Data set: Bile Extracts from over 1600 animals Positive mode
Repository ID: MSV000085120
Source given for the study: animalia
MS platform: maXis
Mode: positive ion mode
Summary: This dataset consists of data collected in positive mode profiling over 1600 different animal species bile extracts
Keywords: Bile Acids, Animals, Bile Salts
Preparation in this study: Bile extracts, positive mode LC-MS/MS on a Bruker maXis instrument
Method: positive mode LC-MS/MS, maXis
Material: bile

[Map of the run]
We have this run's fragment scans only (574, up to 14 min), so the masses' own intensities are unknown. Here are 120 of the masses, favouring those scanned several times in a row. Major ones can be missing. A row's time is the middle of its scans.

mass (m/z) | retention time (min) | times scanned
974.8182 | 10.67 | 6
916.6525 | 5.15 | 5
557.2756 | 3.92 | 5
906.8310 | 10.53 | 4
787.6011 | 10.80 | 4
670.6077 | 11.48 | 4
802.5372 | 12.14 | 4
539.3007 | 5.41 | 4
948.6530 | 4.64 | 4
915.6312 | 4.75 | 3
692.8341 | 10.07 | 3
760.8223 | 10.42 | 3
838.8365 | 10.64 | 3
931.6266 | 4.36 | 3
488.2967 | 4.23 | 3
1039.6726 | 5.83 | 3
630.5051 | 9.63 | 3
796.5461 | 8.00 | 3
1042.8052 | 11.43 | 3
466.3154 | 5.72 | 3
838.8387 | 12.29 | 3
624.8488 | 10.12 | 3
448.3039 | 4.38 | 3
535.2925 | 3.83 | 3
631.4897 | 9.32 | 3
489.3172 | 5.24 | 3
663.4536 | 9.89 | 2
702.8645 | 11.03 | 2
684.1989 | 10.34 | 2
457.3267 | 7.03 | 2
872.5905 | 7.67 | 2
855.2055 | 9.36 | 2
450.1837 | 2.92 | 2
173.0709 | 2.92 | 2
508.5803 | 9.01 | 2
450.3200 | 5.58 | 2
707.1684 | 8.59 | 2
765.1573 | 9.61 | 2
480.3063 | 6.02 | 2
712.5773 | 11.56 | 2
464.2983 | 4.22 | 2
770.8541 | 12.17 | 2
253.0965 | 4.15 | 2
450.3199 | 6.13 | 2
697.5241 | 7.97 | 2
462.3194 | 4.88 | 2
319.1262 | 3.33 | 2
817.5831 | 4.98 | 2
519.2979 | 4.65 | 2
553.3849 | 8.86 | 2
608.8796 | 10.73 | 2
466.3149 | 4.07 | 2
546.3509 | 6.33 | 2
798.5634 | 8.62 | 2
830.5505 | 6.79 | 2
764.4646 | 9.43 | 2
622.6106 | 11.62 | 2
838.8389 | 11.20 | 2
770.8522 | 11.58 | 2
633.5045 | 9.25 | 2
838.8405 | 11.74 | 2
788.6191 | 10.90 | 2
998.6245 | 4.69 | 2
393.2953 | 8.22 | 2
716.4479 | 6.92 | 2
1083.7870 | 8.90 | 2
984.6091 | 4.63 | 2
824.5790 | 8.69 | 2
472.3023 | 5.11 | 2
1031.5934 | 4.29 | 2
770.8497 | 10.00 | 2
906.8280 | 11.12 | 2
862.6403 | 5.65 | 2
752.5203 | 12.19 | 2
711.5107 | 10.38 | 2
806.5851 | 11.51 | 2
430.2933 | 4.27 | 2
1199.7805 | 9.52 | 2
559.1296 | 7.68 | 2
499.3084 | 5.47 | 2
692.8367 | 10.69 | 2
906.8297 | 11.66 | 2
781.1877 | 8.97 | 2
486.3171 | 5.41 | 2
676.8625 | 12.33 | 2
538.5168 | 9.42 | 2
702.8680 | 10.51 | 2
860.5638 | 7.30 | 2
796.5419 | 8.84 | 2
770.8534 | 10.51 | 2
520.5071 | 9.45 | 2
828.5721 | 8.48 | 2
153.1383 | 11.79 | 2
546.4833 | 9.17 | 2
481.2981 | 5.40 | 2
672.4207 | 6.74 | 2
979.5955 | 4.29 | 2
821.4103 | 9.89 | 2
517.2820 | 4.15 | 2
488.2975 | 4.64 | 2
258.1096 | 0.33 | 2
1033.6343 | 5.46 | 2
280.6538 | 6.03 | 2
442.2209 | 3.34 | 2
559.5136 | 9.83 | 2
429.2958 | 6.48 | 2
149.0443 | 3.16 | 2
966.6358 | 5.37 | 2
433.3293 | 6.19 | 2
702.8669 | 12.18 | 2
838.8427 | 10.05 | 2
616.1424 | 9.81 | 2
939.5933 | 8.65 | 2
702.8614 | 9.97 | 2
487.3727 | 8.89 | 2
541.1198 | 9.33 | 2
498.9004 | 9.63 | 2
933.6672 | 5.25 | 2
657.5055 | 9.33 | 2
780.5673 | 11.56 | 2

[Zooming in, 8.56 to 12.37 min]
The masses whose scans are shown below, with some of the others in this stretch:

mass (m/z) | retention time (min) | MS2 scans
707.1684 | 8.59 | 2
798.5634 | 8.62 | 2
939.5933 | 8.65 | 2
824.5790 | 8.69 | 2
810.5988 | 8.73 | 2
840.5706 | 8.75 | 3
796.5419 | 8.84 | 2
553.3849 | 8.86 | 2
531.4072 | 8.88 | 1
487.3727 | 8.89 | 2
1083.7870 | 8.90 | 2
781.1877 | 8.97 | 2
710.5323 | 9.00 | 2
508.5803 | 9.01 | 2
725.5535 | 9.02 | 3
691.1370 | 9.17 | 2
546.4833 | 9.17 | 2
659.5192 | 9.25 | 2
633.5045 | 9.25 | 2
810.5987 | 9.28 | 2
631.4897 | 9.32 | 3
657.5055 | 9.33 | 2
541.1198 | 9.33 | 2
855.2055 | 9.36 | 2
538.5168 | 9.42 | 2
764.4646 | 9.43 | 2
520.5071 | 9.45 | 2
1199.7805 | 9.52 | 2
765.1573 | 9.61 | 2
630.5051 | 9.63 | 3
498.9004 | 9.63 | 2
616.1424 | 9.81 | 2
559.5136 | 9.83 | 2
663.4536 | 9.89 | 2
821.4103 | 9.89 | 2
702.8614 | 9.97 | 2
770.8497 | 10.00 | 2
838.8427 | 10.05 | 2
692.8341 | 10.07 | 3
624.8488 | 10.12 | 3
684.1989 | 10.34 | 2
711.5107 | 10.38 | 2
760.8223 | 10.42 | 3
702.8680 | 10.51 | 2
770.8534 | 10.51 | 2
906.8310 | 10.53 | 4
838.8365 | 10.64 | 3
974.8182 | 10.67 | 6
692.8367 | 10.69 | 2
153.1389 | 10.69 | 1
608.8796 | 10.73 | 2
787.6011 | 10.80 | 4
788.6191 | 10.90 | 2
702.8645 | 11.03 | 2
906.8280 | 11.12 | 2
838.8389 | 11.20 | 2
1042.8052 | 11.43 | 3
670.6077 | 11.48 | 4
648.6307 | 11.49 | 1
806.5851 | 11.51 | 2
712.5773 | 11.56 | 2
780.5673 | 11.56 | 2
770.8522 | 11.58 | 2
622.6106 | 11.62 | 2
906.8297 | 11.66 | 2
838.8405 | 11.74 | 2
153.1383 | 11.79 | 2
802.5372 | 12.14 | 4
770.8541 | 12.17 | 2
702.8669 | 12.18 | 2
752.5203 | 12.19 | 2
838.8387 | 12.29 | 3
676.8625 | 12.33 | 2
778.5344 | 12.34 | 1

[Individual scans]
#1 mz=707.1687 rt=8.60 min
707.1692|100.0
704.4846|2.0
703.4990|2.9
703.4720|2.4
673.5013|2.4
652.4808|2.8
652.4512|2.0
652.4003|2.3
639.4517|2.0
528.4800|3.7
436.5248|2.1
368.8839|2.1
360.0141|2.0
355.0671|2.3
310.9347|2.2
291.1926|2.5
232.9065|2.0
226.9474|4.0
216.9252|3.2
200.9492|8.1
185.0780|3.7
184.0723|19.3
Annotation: Likely siloxane background ion. A better scan would help confirm this. Confidence 0.93.

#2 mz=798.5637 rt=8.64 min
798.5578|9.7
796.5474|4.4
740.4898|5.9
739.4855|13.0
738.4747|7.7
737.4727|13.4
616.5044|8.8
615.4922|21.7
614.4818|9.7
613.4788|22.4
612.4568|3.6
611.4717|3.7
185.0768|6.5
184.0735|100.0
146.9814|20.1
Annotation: Tentative composition C44H81NO9P+. A better scan would help confirm this. Confidence 0.73.
Peak assignments:
  798.5578: C44H81NO9P+ (precursor)
  739.4855: C41H72O9P+

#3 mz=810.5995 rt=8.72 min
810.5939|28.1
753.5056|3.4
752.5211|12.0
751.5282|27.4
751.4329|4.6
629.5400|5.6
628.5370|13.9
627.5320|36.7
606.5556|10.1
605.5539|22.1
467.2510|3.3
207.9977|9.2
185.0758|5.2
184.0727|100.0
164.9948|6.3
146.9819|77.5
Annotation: Probably PC 38:4, C46H84NO8P, as [M+H]+. A better scan would help confirm this. Confidence 0.80.
Peak assignments:
  810.5939: C46H85NO8P+ (precursor)
  752.5211: C42H75NO8P+
  751.5282: C43H76O8P+
  627.5320: C41H71O4+
  605.5539: C39H73O4+
  164.9948: C4H6O5P+

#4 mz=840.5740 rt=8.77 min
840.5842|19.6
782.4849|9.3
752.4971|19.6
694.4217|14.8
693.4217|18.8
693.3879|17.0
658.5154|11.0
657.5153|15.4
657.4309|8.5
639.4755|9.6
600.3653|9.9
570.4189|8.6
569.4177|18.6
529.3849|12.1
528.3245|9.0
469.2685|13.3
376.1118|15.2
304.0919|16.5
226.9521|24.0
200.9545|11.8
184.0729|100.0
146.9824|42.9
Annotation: Tentatively CCCCCC=CCC(O)C(O)CCCCCCCC(=O)OC(COC(=O)CCCCCCCCc1oc(CCCCC)c(C)c1C)COP(=O)([O-])OCC[N+](C)(C)C or a related isomer (C46H84NO11P, [M+H-H2O]+). Confidence 0.50.
Peak assignments:
  752.4971: C45H71NO6P+
  639.4755: C37H68O6P+
  600.3653: C31H55NO8P+
  528.3245: C24H51NO9P+
  469.2685: C25H42O6P+
  304.0919: C12H19NO6P+

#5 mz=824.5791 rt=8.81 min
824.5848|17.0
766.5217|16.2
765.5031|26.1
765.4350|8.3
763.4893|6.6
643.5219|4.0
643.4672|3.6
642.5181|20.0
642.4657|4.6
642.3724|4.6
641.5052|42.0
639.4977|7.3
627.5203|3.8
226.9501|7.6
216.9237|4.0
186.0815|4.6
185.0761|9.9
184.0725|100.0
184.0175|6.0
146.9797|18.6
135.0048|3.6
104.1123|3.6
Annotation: Probably PC 38:5;O, C46H82NO9P, as [M+H]+. Confidence 0.76.
Peak assignments:
  824.5848: C46H83NO9P+ (precursor)
  765.5031: C43H74O9P+
  642.4657: C32H69NO9P+
  642.3724: C33H57NO9P+

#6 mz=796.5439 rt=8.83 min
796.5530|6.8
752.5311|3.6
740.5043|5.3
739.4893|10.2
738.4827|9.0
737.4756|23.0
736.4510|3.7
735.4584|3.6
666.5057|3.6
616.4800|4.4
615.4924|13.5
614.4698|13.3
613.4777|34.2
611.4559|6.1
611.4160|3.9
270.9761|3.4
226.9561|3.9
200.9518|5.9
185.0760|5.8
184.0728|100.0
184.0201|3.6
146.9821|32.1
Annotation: Tentative composition C42H80NNaO9P+. Confidence 0.64.
Peak assignments:
  796.5530: C42H80NNaO9P+ (precursor)
  739.4893: C39H73NaO9P+
  737.4756: C39H71NaO9P+
  616.4800: C36H68NNaO3P+
  146.9821: C2H5NaO4P+

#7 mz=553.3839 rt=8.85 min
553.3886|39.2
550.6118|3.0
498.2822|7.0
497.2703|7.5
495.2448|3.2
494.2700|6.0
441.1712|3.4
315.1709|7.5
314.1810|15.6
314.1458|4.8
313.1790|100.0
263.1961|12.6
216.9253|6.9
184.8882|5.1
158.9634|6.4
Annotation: Tentative composition C30H58NaO5S+. Confidence 0.71.
Candidates for C30H58O5S [M+Na]+, with the chance of each:
  Didodecyl 3,3'-sulphinylbispropionate, CCCCCCCCCCCCOC(=O)CC[S+]([O-])CCC(=O)OCCCCCCCCCCCC, p=0.37
  other, p=0.63
Peak assignments:
  553.3886: C30H58NaO5S+ (precursor)
  313.1790: C15H30NaO3S+
  263.1961: C15H28NaO2+

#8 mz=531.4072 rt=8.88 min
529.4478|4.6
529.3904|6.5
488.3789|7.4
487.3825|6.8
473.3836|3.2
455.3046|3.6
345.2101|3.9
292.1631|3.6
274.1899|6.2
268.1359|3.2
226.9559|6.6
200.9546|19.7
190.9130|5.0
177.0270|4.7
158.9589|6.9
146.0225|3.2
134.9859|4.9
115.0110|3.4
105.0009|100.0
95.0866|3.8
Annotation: Tentatively Didodecyl 3,3'-sulphinylbispropionate, CCCCCCCCCCCCOC(=O)CC[S+]([O-])CCC(=O)OCCCCCCCCCCCC or a related isomer (C30H58O5S, [M+H]+). Confidence 0.57.
Peak assignments:
  487.3825: C28H55O4S+
  105.0009: C3H5O2S+

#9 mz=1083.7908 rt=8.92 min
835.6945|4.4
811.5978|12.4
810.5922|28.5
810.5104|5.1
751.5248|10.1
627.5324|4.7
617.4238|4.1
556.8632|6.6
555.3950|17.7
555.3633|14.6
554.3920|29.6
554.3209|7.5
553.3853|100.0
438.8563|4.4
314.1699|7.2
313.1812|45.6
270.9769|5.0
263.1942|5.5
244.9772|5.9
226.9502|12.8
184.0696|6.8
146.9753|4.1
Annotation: Elutes with scan 8, and together they fit one molecule, C30H58O5S, as [M+H]+ there and [2M+Na]+ here. The ion is then C60H116NaO10S2+.

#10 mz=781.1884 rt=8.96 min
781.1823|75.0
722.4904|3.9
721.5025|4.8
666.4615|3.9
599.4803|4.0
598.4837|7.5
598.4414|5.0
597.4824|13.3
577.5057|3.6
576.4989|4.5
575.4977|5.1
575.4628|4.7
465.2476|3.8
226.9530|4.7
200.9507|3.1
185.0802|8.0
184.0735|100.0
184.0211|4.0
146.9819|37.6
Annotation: Likely siloxane background ion. A better scan would help confirm this. Confidence 0.93.

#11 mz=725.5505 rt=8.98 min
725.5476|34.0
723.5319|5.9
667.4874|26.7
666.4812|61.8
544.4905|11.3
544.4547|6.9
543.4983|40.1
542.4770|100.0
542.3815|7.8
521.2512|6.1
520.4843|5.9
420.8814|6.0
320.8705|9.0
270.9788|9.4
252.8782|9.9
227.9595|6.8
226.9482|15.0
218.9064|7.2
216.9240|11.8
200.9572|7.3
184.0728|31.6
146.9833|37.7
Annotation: Tentative composition C39H79N2NaO6P+.

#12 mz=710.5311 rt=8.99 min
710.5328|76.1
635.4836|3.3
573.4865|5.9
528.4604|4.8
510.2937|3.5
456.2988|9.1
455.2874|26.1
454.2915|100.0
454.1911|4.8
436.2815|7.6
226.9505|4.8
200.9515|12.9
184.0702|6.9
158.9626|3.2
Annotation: Tentatively CCCCCCCCCCCCCCCC(=O)OC1CCC2(C)C(CCC3C2CC(O)C2(C)C(C(C)CCC(=O)NCC(=O)O)CCC32)C1 or a related isomer (C42H73NO6, [M+Na]+). Confidence 0.50.
Candidates for C42H73NO6 [M+Na]+, with the chance of each:
  CCCCCCCCCCCCCCCC(=O)OC1CCC2(C)C(CCC3C2CC(O)C2(C)C(C(C)CCC(=O)NCC(=O)O)CCC32)C1, p=0.39
  CCCCCCCCCCCCCCCC(=O)OC1CC2C(CCC3CC(O)CCC32C)C2CCC(C(C)CCC(=O)NCC(=O)O)C12C (in silico), p=0.04
  CCCCCCCCCCCCCCCC(=O)OC1CC2CC(O)CCC2(C)C2CCC3(C)C(C(C)CCC(=O)NCC(=O)O)CCC3C12 (in silico), p=0.04
  other, p=0.53
Peak assignments:
  710.5328: C42H73NNaO6+ (precursor)
  528.4604: C31H62NO5+
  454.2915: C26H41NNaO4+
  436.2815: C26H39NNaO3+

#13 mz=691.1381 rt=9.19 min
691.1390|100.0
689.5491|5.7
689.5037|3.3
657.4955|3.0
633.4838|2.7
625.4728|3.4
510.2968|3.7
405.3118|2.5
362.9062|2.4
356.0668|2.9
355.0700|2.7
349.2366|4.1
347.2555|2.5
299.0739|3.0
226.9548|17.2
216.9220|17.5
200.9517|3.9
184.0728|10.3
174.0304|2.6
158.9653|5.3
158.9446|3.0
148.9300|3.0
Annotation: Likely inorganic or metal-containing ion. A better scan would help confirm this. Confidence 0.78.

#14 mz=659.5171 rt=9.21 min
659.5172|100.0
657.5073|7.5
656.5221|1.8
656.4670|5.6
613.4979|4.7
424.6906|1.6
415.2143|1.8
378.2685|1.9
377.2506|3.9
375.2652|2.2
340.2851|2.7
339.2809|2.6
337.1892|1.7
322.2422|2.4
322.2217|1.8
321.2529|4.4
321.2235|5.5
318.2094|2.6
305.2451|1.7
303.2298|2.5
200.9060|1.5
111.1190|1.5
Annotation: Composition C39H72NaO6+; not identified further. A better scan would help confirm this.

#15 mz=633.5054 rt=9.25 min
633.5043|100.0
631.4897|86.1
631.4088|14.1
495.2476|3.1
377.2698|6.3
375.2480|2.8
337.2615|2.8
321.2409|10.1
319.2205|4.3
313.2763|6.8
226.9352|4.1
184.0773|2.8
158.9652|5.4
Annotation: Composition C37H70NaO6+; not identified further. A better scan would help confirm this.

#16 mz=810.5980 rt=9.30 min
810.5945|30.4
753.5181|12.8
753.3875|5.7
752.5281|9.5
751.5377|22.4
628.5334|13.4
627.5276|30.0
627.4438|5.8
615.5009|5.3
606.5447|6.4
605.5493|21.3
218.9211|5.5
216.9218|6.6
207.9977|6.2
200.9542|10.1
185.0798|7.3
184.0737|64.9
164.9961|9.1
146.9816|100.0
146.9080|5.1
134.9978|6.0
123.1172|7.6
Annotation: Composition C46H85NO8P+; not identified further.

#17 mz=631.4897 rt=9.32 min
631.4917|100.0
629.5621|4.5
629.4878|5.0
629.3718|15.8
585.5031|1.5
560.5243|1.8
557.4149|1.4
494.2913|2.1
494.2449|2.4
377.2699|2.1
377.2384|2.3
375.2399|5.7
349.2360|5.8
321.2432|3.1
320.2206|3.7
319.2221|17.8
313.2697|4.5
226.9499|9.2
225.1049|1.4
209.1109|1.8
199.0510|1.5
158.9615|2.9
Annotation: Composition C37H68NaO6+; not identified further. A better scan would help confirm this.

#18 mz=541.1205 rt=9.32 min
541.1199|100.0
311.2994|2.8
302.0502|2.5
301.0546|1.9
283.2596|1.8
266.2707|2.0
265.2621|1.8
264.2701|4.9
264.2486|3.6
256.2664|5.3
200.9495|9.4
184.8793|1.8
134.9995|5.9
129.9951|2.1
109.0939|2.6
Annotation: Likely siloxane background ion. A better scan would help confirm this. Confidence 0.91.

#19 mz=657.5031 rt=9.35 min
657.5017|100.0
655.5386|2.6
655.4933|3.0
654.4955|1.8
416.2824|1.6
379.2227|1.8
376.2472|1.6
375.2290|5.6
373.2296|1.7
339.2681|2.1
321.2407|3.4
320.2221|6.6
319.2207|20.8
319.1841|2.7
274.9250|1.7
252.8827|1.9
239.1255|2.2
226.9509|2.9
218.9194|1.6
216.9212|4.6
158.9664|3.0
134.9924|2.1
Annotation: Tentative composition C39H70NaO6+. A better scan would help confirm this.

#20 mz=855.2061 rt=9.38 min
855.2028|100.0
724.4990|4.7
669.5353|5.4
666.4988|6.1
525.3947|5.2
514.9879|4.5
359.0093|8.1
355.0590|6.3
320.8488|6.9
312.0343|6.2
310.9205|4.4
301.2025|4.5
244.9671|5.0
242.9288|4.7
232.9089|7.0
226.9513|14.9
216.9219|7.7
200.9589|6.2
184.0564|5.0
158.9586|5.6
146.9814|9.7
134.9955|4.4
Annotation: Tentative composition C42H40NaO18+. A better scan would help confirm this.

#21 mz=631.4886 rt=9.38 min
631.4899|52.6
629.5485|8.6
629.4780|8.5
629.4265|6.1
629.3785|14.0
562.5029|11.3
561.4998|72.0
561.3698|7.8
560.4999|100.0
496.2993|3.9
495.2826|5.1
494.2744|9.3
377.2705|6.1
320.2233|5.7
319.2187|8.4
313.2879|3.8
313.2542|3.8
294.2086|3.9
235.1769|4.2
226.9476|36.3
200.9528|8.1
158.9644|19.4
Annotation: Composition C37H68NaO6+; not identified further. A better scan would help confirm this. Some main peaks are unassigned, so the spectrum may be mixed.

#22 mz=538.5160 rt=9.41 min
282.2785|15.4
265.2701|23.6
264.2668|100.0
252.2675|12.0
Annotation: [M+H]+ of Cer 18:1;O2/16:0, C34H67NO3 (rule-based lipid annotation).
Peak assignments:
  282.2785: C18H36NO+
  264.2668: C18H34N+
  252.2675: C17H34N+

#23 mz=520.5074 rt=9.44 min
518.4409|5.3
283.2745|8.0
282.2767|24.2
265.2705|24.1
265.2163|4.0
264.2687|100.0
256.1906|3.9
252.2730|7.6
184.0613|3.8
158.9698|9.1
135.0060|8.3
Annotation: Appears at about the same time as scan 22, and together they fit one molecule, C34H67NO3, as [M+H]+ there and [M+H-H2O]+ here. Lipid: Cer 18:1;O2/16:0 (C34H67NO3, [M+H-H2O]+).
Peak assignments:
  282.2767: C18H36NO+
  265.2163: C17H29O2+
  264.2687: C18H34N+

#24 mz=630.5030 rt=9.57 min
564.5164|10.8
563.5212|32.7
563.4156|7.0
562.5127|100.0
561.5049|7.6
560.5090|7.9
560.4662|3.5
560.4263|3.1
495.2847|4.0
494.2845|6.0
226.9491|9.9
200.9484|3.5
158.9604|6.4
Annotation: Likely inorganic or metal-containing ion. Confidence 0.80.

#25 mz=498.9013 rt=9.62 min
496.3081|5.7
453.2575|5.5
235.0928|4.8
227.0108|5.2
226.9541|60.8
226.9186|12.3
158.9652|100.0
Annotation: Likely salt cluster ion. A better scan would help confirm this. Confidence 0.77.

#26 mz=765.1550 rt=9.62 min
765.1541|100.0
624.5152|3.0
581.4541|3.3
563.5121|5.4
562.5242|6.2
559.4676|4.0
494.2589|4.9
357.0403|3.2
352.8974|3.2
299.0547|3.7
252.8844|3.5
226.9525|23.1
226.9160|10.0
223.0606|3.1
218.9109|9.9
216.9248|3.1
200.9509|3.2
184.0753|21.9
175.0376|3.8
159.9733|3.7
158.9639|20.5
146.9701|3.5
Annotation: Likely siloxane background ion. A better scan would help confirm this. Confidence 0.93.

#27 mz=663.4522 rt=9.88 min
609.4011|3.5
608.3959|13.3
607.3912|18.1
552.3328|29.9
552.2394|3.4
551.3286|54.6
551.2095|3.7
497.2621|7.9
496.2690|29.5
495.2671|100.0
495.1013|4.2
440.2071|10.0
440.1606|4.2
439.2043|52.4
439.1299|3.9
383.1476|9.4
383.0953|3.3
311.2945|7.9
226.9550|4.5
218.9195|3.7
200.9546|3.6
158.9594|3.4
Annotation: Level 3: C42H63O4P | [M+H]+ | Tris(2,4-di-tert-butylphenyl)phosphate or isomer | c1cc(C(C)(C)C)cc(C(C)(C)C)c1OP(=O)(Oc1ccc(C(C)(C)C)cc1C(C)(C)C)Oc1ccc(C(C)(C)C)cc1C(C)(C)C.
Peak assignments:
  607.3912: C38H56O4P+
  551.3286: C34H48O4P+
  495.2671: C30H40O4P+
  439.2043: C26H32O4P+

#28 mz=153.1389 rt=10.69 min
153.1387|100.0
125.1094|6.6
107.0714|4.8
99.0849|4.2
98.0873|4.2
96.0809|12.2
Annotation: Composition C9H17N2+; not identified further. Confidence 1.00. Likely class: Azepanes.
Peak assignments:
  153.1387: C9H17N2+ (precursor)
  96.0809: C6H10N+

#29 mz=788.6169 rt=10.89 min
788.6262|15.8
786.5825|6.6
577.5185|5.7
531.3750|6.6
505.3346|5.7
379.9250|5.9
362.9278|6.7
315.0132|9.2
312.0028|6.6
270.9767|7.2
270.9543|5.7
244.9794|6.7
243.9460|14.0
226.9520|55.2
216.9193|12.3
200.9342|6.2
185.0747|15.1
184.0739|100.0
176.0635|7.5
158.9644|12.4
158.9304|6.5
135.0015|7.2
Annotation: Level 3: PC 36:1 | C44H86NO8P | [M+H]+. Sum composition; the individual chains are not resolved.
Peak assignments:
  577.5185: C37H69O4+

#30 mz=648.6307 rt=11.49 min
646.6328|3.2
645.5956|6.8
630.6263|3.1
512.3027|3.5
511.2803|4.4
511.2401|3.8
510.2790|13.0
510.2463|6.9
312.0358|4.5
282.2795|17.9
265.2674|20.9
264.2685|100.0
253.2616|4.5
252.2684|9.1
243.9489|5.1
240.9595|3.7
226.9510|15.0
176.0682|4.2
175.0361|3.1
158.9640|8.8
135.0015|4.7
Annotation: Level 3: Cer 18:1;O2/24:1 | C42H81NO3 | [M+H]+.
Peak assignments:
  282.2795: C18H36NO+
  264.2685: C18H34N+
  252.2684: C17H34N+

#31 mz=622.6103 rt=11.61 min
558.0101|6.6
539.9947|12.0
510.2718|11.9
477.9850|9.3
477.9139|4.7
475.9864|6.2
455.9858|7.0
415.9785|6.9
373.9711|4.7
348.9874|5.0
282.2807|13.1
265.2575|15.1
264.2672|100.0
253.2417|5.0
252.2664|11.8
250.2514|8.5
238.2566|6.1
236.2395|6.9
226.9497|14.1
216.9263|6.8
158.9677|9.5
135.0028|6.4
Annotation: Lipid: Cer 18:1;O2/22:0 (C40H79NO3, [M+H]+).
Peak assignments:
  282.2807: C18H36NO+
  264.2672: C18H34N+
  252.2664: C17H34N+
  250.2514: C17H32N+

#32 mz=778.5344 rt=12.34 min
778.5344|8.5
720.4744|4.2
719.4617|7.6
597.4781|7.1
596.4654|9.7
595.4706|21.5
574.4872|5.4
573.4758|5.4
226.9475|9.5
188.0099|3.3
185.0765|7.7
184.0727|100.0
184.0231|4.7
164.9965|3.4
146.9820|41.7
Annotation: [M+H]+ of PC 36:6, C44H76NO8P. Confidence 0.95.
Peak assignments:
  778.5344: C44H77NO8P+ (precursor)
  719.4617: C41H68O8P+
  184.0231: C7H6NO5+

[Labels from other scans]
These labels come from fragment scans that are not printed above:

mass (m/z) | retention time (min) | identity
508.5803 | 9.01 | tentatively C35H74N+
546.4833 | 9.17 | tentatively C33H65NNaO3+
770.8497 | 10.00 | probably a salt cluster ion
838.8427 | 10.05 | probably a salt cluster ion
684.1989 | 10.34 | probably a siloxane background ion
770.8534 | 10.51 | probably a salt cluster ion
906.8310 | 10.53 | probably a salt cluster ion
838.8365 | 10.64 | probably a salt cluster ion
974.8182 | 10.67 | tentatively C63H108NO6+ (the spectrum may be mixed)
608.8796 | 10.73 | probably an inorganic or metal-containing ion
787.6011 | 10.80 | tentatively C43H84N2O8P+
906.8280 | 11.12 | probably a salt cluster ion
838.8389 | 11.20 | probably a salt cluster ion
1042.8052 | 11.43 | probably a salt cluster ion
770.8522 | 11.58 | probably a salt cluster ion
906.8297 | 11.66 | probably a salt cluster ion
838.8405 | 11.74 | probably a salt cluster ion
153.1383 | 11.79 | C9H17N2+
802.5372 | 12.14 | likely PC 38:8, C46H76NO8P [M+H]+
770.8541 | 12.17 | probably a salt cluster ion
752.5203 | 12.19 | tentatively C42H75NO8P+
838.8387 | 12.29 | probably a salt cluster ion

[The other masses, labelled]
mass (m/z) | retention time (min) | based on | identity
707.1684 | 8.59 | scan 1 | probably a siloxane background ion
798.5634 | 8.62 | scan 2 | tentatively C44H81NO9P+
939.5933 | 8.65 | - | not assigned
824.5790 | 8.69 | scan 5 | likely PC 38:5;O, C46H82NO9P [M+H]+
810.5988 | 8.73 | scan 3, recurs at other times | likely PC 38:4, C46H84NO8P [M+H]+ (perhaps background, or a peak's tail)
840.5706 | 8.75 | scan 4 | tentatively CCCCCC=CCC(O)C(O)CCCCCCCC(=O)OC(COC(=O)CCCCCCCCc1oc(CCCCC)c(C)c1C)COP(=O)([O-])OCC[N+](C)(C)C or an isomer, C46H84NO11P [M+H-H2O]+
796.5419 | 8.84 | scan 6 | tentatively C42H80NNaO9P+
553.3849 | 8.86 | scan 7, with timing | probably [M+Na]+ of the molecule that gives 531.4072 (tentatively Didodecyl 3,3'-sulphinylbispropionate or an isomer), usually a lab contaminant
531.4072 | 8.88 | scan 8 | tentatively Didodecyl 3,3'-sulphinylbispropionate or an isomer, C30H58O5S [M+H]+, usually a lab contaminant
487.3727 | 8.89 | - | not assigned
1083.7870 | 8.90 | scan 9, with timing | probably [2M+Na]+ of the molecule that gives 531.4072 (tentatively Didodecyl 3,3'-sulphinylbispropionate or an isomer), usually a lab contaminant
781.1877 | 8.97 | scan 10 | probably a siloxane background ion
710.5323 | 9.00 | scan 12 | tentatively CCCCCCCCCCCCCCCC(=O)OC1CCC2(C)C(CCC3C2CC(O)C2(C)C(C(C)CCC(=O)NCC(=O)O)CCC32)C1 or an isomer, C42H73NO6 [M+Na]+
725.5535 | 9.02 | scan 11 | tentatively C39H79N2NaO6P+
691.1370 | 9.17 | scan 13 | probably an inorganic or metal-containing ion
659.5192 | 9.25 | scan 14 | probably C39H72NaO6+
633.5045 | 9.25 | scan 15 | probably C37H70NaO6+
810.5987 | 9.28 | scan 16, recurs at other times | probably C46H85NO8P+ (perhaps background, or a peak's tail)
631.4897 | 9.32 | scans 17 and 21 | probably C37H68NaO6+
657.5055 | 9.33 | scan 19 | tentatively C39H70NaO6+
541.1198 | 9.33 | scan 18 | probably a siloxane background ion
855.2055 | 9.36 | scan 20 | tentatively C42H40NaO18+
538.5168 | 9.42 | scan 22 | Cer 18:1;O2/16:0, C34H67NO3 [M+H]+
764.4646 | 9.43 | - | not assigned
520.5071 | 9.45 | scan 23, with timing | probably [M+H-H2O]+ of the molecule that gives 538.5168 (Cer 18:1;O2/16:0)
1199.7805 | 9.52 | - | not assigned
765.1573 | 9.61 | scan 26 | probably a siloxane background ion
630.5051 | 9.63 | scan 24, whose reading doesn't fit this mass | not assigned
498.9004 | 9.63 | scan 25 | probably a salt cluster ion
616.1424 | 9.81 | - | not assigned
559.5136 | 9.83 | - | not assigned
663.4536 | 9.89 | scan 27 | tentatively Tris(2,4-di-tert-butylphenyl)phosphate or an isomer, C42H63O4P [M+H]+, usually a lab contaminant
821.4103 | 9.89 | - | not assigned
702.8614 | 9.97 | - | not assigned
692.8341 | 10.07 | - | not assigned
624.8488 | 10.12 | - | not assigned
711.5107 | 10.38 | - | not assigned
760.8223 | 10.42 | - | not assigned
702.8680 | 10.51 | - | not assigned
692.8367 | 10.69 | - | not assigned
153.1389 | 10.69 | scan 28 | C9H17N2+
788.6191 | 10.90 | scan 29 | PC 36:1, C44H86NO8P [M+H]+
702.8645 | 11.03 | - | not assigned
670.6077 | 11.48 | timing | probably [M+Na]+ of the molecule that gives 648.6307 (Cer 18:1;O2/24:1)
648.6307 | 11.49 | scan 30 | Cer 18:1;O2/24:1, C42H81NO3 [M+H]+
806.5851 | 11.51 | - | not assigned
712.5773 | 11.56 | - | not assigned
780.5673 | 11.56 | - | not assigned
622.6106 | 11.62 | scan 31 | Cer 18:1;O2/22:0, C40H79NO3 [M+H]+
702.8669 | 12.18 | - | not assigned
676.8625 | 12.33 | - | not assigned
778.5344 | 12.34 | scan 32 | PC 36:6, C44H76NO8P [M+H]+

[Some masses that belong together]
- At 8.88 min, 3 masses probably come from one molecule, tentatively Didodecyl 3,3'-sulphinylbispropionate or an isomer (C30H58O5S), usually a lab contaminant: 531.4072 [M+H]+, 553.3849 [M+Na]+ and 1083.7870 [2M+Na]+.
- At 9.42 min, 2 masses probably come from one molecule, Cer 18:1;O2/16:0 (C34H67NO3): 538.5168 [M+H]+ and 520.5071 [M+H-H2O]+.
- At 11.49 min, 2 masses probably come from one molecule, Cer 18:1;O2/24:1 (C42H81NO3): 648.6307 [M+H]+ and 670.6077 [M+Na]+.